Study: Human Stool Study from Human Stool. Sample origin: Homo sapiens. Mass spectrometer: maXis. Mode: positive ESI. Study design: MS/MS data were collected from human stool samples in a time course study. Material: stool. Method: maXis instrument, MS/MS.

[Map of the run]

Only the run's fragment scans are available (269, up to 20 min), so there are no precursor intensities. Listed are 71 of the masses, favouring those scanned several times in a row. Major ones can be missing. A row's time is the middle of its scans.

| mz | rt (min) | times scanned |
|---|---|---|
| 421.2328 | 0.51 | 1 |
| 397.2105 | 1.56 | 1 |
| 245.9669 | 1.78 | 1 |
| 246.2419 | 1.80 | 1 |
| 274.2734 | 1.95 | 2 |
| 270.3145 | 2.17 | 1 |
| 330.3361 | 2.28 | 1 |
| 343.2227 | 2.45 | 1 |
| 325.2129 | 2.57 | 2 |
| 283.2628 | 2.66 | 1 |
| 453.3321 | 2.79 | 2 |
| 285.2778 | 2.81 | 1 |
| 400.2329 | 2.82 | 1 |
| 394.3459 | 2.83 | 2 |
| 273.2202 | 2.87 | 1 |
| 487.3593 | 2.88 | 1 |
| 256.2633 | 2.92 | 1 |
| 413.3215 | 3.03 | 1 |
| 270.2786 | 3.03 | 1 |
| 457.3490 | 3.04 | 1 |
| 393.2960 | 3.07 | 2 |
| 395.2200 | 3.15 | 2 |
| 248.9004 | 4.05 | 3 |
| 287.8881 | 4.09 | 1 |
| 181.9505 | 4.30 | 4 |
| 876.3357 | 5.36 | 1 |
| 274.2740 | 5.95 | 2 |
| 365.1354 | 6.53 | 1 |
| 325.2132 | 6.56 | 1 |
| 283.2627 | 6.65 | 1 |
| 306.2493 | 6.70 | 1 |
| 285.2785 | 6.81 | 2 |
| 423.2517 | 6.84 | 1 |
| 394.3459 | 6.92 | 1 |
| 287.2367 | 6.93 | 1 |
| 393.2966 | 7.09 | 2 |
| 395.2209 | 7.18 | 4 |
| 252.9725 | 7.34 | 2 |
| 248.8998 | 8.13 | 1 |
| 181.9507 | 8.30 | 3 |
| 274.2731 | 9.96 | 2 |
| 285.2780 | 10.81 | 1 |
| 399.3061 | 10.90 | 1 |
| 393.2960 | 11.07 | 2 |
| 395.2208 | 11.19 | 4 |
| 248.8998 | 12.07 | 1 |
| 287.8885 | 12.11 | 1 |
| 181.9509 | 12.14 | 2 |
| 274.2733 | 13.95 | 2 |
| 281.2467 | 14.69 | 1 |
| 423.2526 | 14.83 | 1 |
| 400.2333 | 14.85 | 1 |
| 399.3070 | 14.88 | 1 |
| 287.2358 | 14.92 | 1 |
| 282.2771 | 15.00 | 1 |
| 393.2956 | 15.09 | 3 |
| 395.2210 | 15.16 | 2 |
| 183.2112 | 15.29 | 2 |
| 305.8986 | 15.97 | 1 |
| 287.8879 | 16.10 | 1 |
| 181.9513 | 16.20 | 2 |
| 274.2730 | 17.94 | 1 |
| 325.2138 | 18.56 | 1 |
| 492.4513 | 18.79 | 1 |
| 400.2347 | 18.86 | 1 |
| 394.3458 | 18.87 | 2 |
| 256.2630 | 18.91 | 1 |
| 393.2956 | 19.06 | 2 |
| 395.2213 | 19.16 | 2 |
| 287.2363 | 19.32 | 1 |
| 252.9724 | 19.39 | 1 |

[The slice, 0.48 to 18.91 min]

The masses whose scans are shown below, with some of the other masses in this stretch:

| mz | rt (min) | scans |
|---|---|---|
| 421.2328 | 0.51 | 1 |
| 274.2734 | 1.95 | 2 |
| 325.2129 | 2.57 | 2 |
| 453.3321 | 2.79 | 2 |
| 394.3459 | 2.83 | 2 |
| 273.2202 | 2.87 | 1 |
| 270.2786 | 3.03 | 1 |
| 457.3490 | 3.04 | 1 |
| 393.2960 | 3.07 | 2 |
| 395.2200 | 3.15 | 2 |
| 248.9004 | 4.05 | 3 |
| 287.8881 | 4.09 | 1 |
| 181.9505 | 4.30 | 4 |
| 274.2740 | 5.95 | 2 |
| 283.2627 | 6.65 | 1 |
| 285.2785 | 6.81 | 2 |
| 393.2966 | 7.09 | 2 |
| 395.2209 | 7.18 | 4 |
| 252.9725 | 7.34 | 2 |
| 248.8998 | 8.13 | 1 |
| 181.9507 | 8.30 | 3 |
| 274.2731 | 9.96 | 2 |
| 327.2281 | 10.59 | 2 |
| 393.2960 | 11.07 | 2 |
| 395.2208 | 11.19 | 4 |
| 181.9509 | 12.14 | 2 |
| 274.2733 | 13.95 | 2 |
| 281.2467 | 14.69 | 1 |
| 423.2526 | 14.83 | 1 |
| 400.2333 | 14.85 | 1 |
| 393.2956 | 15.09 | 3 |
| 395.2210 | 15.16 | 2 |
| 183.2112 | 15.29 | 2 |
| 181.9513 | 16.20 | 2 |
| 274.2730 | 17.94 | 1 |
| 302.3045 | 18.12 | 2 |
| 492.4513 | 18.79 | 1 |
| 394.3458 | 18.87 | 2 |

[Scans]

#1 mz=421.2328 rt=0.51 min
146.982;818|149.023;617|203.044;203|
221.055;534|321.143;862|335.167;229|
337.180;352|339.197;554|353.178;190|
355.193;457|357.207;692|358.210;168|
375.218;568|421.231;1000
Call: [M+Na]+ of C18H39O7P; best candidate, uncertain: Tri(butoxyethyl)phosphate, CCCCOCCOP(=O)(OCCOCCCC)OCCOCCCC. Confidence 0.62.
Peak formulas, by exact mass:
  421.231 precursor
  357.207 C15H34O7P+ loss of C3H5Na
  339.197 C15H32O6P+ loss of C3H7NaO
  337.180 C15H30O6P+
  321.143 C12H27NaO6P+
  221.055 C6H15NaO5P+
  203.044 C6H13NaO4P+
  146.982 C2H5NaO4P+
Possible structures for C18H39O7P [M+Na]+ (probability):
  Tri(butoxyethyl)phosphate, CCCCOCCOP(=O)(OCCOCCCC)OCCOCCCC 0.66
  not listed 0.34

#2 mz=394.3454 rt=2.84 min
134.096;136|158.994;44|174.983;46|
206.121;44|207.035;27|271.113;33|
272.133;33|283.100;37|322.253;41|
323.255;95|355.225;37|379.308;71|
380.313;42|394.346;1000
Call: Best ion formula, uncertain: C28H44N+. This spectrum alone may not be enough to confirm it.

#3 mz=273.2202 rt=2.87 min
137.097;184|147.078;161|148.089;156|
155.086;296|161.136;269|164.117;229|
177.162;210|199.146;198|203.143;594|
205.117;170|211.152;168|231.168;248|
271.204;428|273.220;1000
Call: Best ion formula, uncertain: C19H29O+.

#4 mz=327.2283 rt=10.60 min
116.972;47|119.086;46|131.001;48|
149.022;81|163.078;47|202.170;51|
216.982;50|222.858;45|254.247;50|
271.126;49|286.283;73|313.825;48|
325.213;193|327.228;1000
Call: Best ion formula, uncertain: C20H32NaO2+. Another ion of the same compound would help confirm this.

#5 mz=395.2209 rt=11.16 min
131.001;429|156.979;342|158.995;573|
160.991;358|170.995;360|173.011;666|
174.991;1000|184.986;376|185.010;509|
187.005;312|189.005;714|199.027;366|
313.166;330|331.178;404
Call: Reads as metal adduct ion. This scan alone may not settle the call. Confidence 0.54.

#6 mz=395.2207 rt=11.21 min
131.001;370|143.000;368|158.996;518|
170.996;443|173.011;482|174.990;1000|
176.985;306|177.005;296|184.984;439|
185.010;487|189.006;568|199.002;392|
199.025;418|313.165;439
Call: Reads as metal adduct ion. This scan alone may not settle the call. Confidence 0.53.

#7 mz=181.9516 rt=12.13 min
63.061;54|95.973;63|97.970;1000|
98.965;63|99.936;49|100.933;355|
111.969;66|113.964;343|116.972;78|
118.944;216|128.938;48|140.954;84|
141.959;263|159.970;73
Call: Reads as inorganic or metal-containing ion. Confidence 0.80.

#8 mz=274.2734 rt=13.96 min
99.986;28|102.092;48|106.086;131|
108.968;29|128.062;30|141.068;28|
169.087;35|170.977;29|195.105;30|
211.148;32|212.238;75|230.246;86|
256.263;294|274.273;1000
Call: Best ion formula, uncertain: C16H36NO2+. Confidence 0.84.
Peak formulas, by exact mass:
  274.273 precursor
  256.263 C16H34NO+ loss of H2O
  230.246 C14H32NO+ loss of C2H4O
  212.238 C14H30N+ loss of C2H6O2
  106.086 C4H12NO2+
  102.092 C5H12NO+
Possible structures (probability):
  Palmitic acid, CCCCCCCCCCCCCCCC(=O)O as [M+NH4]+ 0.06
  Lauryldiethanolamine, CCCCCCCCCCCCN(CCO)CCO as [M+H]+ 0.06
  1-[(3-hydroxy-2-methylpropyl)amino]dodecan-2-ol, CCCCCCCCCCC(O)CNCC(C)CO as [M+H]+ 0.03
  not listed 0.85

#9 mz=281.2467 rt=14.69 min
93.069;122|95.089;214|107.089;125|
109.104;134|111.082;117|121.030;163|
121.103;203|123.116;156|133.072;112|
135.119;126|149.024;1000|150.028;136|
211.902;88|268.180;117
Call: Best ion formula, uncertain: C18H33O2+. Some main peaks are unassigned, so the spectrum may be mixed.

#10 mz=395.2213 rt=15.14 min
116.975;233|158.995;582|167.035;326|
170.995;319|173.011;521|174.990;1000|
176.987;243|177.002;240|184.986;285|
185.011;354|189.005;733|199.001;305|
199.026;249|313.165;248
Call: Reads as metal adduct ion. This scan alone may not settle the call. Confidence 0.68.

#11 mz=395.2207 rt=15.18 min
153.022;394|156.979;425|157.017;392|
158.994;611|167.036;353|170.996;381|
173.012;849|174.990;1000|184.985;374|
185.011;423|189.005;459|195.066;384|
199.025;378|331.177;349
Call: Reads as metal adduct ion. This scan alone may not settle the call. Confidence 0.63.

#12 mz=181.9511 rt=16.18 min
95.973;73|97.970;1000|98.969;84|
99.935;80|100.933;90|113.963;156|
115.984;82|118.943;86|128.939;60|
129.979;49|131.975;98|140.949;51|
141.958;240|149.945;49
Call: Reads as inorganic or metal-containing ion. Confidence 0.80.

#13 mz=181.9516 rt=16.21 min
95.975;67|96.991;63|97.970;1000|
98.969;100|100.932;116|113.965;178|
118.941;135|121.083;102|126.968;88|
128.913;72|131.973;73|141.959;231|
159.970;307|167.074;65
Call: Reads as inorganic or metal-containing ion. Confidence 0.80.

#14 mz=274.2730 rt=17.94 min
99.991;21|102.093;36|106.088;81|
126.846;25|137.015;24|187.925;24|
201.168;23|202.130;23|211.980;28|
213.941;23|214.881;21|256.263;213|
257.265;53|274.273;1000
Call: Best ion formula, uncertain: C16H36NO2+. Confidence 0.85.
Peak formulas, by exact mass:
  274.273 precursor
  256.263 C16H34NO+ loss of H2O
  106.088 C4H12NO2+
  102.093 C5H12NO+
Possible structures (probability):
  Palmitic acid, CCCCCCCCCCCCCCCC(=O)O as [M+NH4]+ 0.16
  Lauryldiethanolamine, CCCCCCCCCCCCN(CCO)CCO as [M+H]+ 0.07
  not listed 0.77

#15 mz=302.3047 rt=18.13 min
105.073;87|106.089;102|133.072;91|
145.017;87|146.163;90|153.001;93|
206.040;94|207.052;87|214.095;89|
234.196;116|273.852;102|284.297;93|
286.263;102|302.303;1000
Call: Best ion formula, uncertain: C18H40NO2+.

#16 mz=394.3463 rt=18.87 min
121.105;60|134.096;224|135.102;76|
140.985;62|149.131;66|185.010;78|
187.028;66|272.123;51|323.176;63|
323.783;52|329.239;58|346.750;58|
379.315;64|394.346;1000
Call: Best ion formula, uncertain: C28H44N+. This scan alone may not settle the call.

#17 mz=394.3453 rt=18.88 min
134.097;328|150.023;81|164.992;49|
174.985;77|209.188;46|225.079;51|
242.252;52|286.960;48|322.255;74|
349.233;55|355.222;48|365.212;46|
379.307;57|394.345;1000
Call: [M+H]+ of C28H43N, probably DODPA, CC(C)(C)CC(C)(C)c1ccc(Nc2ccc(C(C)(C)CC(C)(C)C)cc2)cc1.

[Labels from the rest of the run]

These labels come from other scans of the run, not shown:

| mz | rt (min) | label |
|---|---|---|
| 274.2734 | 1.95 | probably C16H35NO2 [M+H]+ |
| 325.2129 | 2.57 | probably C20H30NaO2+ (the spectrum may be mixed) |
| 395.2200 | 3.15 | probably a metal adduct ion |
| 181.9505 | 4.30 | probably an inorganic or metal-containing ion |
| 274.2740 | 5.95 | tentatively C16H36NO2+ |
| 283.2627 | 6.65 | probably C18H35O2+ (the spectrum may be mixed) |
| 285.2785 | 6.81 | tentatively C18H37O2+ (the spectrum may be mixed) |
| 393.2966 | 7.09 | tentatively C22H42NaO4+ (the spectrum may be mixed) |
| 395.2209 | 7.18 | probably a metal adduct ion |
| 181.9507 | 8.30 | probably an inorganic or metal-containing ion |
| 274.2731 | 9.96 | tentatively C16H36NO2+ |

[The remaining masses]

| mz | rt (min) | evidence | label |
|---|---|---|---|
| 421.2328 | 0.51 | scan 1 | tentatively Tri(butoxyethyl)phosphate, C18H39O7P [M+Na]+, usually a lab contaminant |
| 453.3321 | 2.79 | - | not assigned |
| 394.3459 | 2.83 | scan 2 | tentatively C28H44N+ |
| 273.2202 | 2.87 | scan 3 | tentatively C19H29O+ |
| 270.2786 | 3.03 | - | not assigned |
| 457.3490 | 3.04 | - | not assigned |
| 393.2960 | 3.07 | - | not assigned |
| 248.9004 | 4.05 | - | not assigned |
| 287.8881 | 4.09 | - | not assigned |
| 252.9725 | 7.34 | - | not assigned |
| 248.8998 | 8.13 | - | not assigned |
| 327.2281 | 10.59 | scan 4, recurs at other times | tentatively C20H32NaO2+ (perhaps background, or a peak's tail) |
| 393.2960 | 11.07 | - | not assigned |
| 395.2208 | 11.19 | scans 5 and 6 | probably a metal adduct ion |
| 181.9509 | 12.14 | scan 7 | probably an inorganic or metal-containing ion |
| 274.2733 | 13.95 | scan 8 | tentatively C16H36NO2+ |
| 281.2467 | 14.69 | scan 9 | tentatively C18H33O2+ (the spectrum may be mixed) |
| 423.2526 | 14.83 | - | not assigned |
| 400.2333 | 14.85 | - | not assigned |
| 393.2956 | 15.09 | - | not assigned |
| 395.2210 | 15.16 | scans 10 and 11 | probably a metal adduct ion |
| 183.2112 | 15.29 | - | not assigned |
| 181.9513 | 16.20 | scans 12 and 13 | probably an inorganic or metal-containing ion |
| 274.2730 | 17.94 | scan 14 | tentatively C16H36NO2+ |
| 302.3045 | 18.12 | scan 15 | tentatively C18H40NO2+ |
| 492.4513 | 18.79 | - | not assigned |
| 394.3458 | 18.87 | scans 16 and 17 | likely DODPA, C28H43N [M+H]+, usually a lab contaminant |